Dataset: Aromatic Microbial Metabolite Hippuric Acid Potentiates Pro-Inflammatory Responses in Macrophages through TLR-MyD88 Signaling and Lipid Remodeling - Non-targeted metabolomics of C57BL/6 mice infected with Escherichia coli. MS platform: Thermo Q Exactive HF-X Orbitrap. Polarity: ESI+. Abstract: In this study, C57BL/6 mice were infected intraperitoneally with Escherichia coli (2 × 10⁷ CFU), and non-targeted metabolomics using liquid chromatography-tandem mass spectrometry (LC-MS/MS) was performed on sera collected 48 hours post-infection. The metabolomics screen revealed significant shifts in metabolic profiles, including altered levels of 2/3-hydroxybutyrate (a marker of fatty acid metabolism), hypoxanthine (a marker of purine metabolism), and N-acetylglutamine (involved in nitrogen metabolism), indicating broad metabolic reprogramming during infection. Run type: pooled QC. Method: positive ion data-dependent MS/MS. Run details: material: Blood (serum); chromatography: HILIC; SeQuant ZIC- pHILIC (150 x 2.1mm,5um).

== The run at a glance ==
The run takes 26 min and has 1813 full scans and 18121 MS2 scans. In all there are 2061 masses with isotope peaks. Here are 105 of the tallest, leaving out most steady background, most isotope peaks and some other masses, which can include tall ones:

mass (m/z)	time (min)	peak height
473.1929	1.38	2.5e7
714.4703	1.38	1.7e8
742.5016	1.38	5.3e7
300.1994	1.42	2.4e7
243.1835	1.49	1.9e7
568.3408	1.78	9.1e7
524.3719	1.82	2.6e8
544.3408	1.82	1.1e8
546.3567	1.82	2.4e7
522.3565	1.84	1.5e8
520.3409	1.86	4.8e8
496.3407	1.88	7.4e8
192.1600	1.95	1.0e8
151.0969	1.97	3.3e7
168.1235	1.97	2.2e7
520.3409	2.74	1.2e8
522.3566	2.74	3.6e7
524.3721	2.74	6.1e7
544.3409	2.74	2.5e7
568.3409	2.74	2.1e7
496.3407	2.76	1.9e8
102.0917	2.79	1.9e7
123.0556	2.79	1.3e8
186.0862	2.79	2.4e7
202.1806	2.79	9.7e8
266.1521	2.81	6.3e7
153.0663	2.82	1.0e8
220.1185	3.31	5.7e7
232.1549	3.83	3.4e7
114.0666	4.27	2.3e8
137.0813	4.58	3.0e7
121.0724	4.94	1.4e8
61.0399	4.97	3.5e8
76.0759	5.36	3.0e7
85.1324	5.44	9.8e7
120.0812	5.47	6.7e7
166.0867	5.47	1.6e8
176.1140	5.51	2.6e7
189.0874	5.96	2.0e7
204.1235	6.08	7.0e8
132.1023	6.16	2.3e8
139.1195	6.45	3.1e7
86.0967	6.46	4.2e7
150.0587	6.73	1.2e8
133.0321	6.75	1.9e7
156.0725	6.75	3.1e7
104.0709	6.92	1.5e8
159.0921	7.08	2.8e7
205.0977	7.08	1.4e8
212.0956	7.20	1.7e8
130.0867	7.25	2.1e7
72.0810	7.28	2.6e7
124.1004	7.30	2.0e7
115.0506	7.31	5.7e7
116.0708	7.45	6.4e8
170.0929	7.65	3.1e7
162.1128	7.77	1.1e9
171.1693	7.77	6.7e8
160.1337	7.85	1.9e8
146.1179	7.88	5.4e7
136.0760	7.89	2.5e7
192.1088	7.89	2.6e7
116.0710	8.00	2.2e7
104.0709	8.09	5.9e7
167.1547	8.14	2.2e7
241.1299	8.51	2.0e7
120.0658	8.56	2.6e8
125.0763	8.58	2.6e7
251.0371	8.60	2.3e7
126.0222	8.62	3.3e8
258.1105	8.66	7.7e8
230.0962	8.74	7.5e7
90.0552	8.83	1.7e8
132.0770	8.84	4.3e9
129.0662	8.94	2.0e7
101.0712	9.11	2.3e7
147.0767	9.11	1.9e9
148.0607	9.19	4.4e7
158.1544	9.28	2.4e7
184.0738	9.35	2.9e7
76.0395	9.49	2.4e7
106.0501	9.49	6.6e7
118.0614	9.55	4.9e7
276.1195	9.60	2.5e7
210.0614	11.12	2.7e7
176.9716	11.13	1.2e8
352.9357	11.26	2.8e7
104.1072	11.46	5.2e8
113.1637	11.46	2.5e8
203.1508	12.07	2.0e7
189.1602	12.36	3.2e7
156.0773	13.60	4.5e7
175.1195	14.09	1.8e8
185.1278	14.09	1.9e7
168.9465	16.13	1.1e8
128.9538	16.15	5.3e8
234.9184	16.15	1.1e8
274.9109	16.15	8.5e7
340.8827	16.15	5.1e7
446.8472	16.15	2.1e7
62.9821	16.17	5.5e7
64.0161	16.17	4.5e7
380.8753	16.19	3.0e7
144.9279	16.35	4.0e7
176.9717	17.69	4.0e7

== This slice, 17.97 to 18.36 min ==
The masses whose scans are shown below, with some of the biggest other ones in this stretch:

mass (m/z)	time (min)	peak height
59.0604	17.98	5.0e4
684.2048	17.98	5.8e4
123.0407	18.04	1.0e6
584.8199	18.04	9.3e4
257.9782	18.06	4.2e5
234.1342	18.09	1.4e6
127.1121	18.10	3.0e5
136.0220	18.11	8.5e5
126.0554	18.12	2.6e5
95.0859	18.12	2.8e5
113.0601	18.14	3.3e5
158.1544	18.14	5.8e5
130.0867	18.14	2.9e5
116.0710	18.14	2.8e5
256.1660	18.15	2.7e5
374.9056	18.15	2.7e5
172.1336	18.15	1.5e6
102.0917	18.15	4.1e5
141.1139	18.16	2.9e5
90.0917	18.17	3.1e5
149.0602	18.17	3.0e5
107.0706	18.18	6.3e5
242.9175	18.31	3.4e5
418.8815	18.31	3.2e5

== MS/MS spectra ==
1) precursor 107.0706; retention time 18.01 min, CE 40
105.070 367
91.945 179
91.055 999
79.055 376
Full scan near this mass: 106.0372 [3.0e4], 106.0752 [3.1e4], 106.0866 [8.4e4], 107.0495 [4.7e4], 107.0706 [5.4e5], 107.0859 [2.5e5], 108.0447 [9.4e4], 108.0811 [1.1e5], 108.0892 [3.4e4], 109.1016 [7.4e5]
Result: The ion is C4H11O3+. A better scan would help confirm this. Some main peaks are unassigned, so the spectrum may be mixed.

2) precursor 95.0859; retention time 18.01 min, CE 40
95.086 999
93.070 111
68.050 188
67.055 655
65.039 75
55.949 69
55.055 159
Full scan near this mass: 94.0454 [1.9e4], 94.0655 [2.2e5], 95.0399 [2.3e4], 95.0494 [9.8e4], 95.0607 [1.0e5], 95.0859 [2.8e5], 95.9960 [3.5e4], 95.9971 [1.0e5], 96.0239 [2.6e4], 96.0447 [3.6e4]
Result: The ion is C7H11+. (p = 0.99).
Fragment ions:
- 95.086: C7H11+ (precursor)
- 67.055: C5H7+ (C2H4 lost)
- 65.039: C5H5+ (C2H6 lost)
- 55.055: C4H7+ (C3H4 lost)

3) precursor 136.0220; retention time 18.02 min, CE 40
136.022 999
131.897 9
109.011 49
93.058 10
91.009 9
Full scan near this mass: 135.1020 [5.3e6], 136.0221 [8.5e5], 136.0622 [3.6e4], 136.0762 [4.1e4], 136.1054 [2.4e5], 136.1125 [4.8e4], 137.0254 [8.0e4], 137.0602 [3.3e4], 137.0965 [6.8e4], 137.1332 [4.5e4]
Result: The ion is C7H6NS+. (p = 0.92).
Fragment ions:
- 136.022: C7H6NS+ (precursor)
- 109.011: C6H5S+ (HCN lost)

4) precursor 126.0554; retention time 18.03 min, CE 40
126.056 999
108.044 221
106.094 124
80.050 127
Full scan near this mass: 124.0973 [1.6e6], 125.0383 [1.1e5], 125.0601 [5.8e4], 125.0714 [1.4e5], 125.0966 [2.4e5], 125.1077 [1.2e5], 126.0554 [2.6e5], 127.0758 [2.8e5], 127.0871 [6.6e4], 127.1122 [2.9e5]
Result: The ion is C6H8NO2+. (p = 0.98).
Structure candidates for C6H7NO2 [M+H]+, most likely first:
- 7% 4-(hydroxymethyl)-1H-pyrrole-2-carbaldehyde, O=Cc1cc(CO)c[nH]1
- 4% 6-(hydroxymethyl)pyridin-3-ol, OCc1ccc(O)cn1
- 89% something else
Fragment ions:
- 126.056: C6H8NO2+ (precursor)
- 108.044: C6H6NO+ (H2O lost)
- 80.050: C5H6N+ (CH2O2 lost)

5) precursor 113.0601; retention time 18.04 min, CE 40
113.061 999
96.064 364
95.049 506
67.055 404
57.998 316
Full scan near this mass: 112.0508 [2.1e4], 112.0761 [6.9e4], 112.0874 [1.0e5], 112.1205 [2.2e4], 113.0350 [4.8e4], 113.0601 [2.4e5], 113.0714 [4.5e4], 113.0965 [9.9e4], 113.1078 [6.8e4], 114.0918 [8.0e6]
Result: Likely formula C6H8O2 ([M+H]+, ion C6H9O2+). (p = 0.78) The spectrum may be mixed.
Structure candidates for C6H8O2 [M+H]+, most likely first:
- 34% Parasorbic acid, CC1CC=CC(=O)O1
- 66% something else
Fragment ions:
- 113.061: C6H9O2+ (precursor)
- 95.049: C6H7O+ (H2O lost)
- 67.055: C5H7+ (CH2O2 lost)

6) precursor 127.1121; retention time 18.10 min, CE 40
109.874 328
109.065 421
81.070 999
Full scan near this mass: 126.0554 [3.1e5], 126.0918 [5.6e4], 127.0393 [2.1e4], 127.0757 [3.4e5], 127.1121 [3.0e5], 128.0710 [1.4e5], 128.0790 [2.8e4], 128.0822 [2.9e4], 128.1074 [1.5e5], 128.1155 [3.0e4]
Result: The ion is C8H15O+. (p = 0.98).
Fragment ions:
- 81.070: C6H9+ (C2H6O lost)

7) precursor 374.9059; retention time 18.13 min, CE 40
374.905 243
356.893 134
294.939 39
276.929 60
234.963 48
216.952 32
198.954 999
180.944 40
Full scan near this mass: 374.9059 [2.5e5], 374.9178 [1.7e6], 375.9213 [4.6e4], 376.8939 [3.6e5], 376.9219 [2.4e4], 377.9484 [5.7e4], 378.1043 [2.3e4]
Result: Reads as inorganic or metal-containing ion. (p = 0.80) The spectrum may be mixed.

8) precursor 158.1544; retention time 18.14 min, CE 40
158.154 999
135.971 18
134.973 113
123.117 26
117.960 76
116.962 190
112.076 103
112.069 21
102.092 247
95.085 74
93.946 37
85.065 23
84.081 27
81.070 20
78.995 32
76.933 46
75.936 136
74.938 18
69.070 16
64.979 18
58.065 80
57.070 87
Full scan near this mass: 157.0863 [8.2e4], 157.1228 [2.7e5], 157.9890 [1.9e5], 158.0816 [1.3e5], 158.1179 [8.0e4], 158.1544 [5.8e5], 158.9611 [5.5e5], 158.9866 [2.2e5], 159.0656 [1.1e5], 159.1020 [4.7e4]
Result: Tentative composition C9H20NO+.

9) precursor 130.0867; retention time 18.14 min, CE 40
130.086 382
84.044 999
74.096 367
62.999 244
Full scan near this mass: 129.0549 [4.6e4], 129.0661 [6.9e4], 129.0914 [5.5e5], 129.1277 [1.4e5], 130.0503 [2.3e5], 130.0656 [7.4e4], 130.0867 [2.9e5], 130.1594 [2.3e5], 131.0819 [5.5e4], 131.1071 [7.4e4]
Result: Likely formula C6H11NO2 ([M+H]+, ion C6H12NO2+). (p = 0.71) The spectrum may be mixed.
Fragment ions:
- 130.086: C6H12NO2+ (precursor)
- 84.044: C4H6NO+ (C2H6O lost)
- 74.096: C4H12N+ (C2O2 lost)

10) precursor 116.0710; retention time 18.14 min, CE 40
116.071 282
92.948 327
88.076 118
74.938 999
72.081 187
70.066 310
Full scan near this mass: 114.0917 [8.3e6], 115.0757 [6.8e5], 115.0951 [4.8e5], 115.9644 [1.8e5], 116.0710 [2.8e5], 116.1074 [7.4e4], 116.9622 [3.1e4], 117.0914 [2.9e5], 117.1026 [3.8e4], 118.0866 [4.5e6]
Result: Likely formula C5H9NO2 ([M+H]+, ion C5H10NO2+). The spectrum may be mixed.

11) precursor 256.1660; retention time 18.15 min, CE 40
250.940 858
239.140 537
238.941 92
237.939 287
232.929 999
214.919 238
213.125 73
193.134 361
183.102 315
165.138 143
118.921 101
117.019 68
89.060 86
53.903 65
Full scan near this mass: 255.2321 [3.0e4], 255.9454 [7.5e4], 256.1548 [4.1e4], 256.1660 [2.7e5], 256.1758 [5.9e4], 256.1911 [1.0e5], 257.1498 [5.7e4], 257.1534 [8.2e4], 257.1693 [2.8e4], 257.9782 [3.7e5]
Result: Losses from the precursor: NH3 to 239.140. Low-mass fragments fit 165.138 C10H17N2+, 89.060 C4H9O2+. The spectrum may be mixed.

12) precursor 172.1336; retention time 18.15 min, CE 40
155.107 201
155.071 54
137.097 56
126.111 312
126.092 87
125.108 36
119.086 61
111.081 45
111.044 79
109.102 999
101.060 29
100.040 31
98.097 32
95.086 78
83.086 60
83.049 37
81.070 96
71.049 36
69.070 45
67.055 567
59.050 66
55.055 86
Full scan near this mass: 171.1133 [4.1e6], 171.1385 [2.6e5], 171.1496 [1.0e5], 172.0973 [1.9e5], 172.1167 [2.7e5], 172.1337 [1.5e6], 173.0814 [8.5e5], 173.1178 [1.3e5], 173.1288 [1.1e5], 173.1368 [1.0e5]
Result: The ion is C9H18NO2+. (p = 1.00).
Fragment ions:
- 155.107: C9H15O2+ (NH3 lost)
- 137.097: C9H13O+ (H2O + NH3 lost)
- 119.086: C9H11+ (2 H2O + NH3 lost)
- 111.081: C7H11O+ (C2H7NO lost)
- 109.102: C8H13+ (CH5NO2 lost)
- 95.086: C7H11+ (C2H7NO2 lost)
- 83.086: C6H11+ (C3H7NO2 lost)
- 81.070: C6H9+ (C3H9NO2 lost)
- 69.070: C5H9+
- 67.055: C5H7+
- 59.050: C3H7O+
- 55.055: C4H7+

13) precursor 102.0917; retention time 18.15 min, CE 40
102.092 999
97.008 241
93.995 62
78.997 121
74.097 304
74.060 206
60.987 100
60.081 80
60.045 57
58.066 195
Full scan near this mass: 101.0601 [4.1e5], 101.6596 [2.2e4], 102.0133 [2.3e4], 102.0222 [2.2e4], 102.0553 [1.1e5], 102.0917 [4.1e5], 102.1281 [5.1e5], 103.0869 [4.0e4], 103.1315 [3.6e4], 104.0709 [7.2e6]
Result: The ion is C5H12NO+. Possibly formed in the source. (p = 1.00).
Fragment ions:
- 102.092: C5H12NO+ (precursor)
- 74.097: C4H12N+ (CO lost)
- 74.060: C3H8NO+ (C2H4 lost)
- 60.081: C3H10N+ (C2H2O lost)
- 60.045: C2H6NO+ (C3H6 lost)
- 58.066: C3H8N+ (C2H4O lost)

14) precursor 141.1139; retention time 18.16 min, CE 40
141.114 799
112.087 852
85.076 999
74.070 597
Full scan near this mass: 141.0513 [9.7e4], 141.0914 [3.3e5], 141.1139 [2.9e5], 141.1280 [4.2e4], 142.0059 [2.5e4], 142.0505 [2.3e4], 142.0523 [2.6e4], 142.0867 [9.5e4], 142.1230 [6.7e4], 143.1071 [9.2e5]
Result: [M+H]+ of C6H12N4; best candidate, uncertain: Methenamine, C1N2CN3CN1CN(C2)C3. (p = 0.69) The spectrum may be mixed.
Structure candidates for C6H12N4 [M+H]+, most likely first:
- 69% Methenamine, C1N2CN3CN1CN(C2)C3
- 7% 1,3,5,7-tetrazatricyclo[5.1.1.13,5]decane, C1N2CN1CN1CN(C1)C2
- 24% something else
Fragment ions:
- 141.114: C6H13N4+ (precursor)
- 112.087: C5H10N3+ (CH3N lost)
- 85.076: C4H9N2+ (C2H4N2 lost)

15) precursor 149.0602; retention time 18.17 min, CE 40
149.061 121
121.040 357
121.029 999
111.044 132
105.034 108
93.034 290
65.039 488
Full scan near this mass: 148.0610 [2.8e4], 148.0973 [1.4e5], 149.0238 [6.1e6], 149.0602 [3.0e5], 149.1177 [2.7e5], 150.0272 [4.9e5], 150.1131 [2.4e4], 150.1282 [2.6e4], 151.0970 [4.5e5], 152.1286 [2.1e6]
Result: The ion is C9H9O2+. (p = 1.00).
Structure candidates for C9H10O3 [M+H-H2O]+, most likely first:
- 23% Ethyl salicylate, CCOC(=O)c1ccccc1O
- 3% 2-Ethoxybenzoic acid, CCOc1ccccc1C(=O)O
- 74% something else
Fragment ions:
- 149.061: C9H9O2+ (precursor)
- 121.029: C7H5O2+ (C2H4 lost)
- 111.044: C6H7O2+ (C3H2 lost)
- 105.034: C7H5O+ (C2H4O lost)
- 93.034: C6H5O+ (C3H4O lost)
- 65.039: C5H5+ (C4H4O2 lost)

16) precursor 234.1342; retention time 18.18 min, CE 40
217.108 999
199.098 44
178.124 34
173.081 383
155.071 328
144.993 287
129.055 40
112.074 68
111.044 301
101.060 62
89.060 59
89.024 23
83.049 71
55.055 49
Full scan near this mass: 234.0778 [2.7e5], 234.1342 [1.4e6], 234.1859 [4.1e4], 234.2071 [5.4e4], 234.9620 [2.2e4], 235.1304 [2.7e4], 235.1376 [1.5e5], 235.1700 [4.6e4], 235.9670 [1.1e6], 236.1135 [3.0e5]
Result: The ion is C10H20NO5+. (p = 1.00).
Fragment ions:
- 217.108: C10H17O5+ (NH3 lost)
- 199.098: C10H15O4+ (H2O + NH3 lost)
- 173.081: C8H13O4+ (C2H7NO lost)
- 155.071: C8H11O3+
- 129.055: C6H9O3+
- 111.044: C6H7O2+
- 101.060: C5H9O2+
- 89.060: C4H9O2+
- 83.049: C5H7O+
- 55.055: C4H7+

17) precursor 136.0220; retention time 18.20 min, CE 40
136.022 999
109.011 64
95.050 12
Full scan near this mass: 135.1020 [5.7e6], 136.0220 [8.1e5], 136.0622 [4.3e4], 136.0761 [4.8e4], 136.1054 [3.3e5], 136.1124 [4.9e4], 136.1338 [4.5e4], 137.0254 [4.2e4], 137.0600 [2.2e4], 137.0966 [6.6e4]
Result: The ion is C7H6NS+. (p = 1.00).
Fragment ions:
- 136.022: C7H6NS+ (precursor)
- 109.011: C6H5S+ (HCN lost)

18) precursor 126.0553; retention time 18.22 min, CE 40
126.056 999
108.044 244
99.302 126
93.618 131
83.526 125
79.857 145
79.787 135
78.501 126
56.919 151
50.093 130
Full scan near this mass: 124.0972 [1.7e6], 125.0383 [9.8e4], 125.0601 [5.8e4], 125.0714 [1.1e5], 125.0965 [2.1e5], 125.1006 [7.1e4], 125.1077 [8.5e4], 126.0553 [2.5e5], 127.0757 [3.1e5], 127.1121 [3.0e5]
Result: The ion is C6H8NO2+. A better scan would help confirm this.

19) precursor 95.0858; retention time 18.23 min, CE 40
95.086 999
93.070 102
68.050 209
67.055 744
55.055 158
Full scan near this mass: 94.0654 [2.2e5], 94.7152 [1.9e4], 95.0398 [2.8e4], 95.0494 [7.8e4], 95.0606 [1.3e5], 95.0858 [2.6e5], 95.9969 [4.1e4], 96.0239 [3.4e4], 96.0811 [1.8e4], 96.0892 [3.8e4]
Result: The ion is C7H11+. (p = 0.99).
Fragment ions:
- 95.086: C7H11+ (precursor)
- 67.055: C5H7+ (C2H4 lost)
- 55.055: C4H7+ (C3H4 lost)

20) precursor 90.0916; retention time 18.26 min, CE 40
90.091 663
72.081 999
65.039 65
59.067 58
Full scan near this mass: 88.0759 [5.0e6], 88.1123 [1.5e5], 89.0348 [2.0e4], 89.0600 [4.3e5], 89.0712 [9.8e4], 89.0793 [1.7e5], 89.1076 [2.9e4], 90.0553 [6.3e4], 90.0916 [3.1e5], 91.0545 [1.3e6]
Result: The ion is C4H12NO+. Possibly formed in the source. (p = 1.00).
Fragment ions:
- 90.091: C4H12NO+ (precursor)
- 72.081: C4H10N+ (H2O lost)

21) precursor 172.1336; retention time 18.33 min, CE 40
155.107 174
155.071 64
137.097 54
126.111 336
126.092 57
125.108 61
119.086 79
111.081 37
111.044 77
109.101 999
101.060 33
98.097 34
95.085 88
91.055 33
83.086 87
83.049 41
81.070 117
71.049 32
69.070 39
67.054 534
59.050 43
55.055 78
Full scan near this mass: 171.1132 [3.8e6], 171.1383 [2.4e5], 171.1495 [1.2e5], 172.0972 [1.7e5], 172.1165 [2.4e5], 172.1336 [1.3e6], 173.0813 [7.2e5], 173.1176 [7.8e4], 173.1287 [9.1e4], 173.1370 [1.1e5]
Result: The ion is C9H18NO2+. (p = 1.00).
Fragment ions:
- 155.107: C9H15O2+ (NH3 lost)
- 137.097: C9H13O+ (H2O + NH3 lost)
- 119.086: C9H11+ (2 H2O + NH3 lost)
- 109.101: C8H13+ (CH5NO2 lost)
- 95.085: C7H11+ (C2H7NO2 lost)
- 83.086: C6H11+ (C3H7NO2 lost)
- 83.049: C5H7O+ (C4H11NO lost)
- 81.070: C6H9+ (C3H9NO2 lost)
- 67.054: C5H7+
- 59.050: C3H7O+
- 55.055: C4H7+

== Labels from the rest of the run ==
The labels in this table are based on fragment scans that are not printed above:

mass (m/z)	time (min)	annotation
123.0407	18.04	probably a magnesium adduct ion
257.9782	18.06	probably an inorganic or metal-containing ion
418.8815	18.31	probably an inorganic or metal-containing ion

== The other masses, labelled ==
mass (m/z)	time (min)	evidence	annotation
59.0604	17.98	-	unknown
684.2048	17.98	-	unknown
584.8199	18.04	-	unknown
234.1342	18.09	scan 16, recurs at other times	C10H20NO5+ (perhaps background, or a peak's tail)
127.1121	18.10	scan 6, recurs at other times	C8H15O+ (perhaps background, or a peak's tail)
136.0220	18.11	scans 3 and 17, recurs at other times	C7H6NS+ (perhaps background, or a peak's tail)
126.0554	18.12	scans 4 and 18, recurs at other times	C6H8NO2+ (perhaps background, or a peak's tail)
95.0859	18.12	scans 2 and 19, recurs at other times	C7H11+ (perhaps background, or a peak's tail)
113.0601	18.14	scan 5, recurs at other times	probably C6H8O2 [M+H]+ (the spectrum may be mixed) (perhaps background, or a peak's tail)
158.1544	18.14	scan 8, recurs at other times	tentatively C9H20NO+ (perhaps background, or a peak's tail)
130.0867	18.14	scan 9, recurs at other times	probably C6H11NO2 [M+H]+ (the spectrum may be mixed) (perhaps background, or a peak's tail)
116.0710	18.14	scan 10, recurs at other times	probably C5H9NO2 [M+H]+ (the spectrum may be mixed) (perhaps background, or a peak's tail)
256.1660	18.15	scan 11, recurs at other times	unknown (perhaps background, or a peak's tail)
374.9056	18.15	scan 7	probably an inorganic or metal-containing ion
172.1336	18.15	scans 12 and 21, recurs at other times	C9H18NO2+ (perhaps background, or a peak's tail)
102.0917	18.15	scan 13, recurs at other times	C5H12NO+ (perhaps background, or a peak's tail)
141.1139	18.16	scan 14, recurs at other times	tentatively Methenamine, C6H12N4 [M+H]+ (the spectrum may be mixed), usually a lab contaminant (perhaps background, or a peak's tail)
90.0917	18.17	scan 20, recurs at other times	C4H12NO+ (perhaps background, or a peak's tail)
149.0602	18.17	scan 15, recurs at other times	C9H9O2+ (perhaps background, or a peak's tail)
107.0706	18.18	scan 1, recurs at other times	probably C4H11O3+ (the spectrum may be mixed) (perhaps background, or a peak's tail)
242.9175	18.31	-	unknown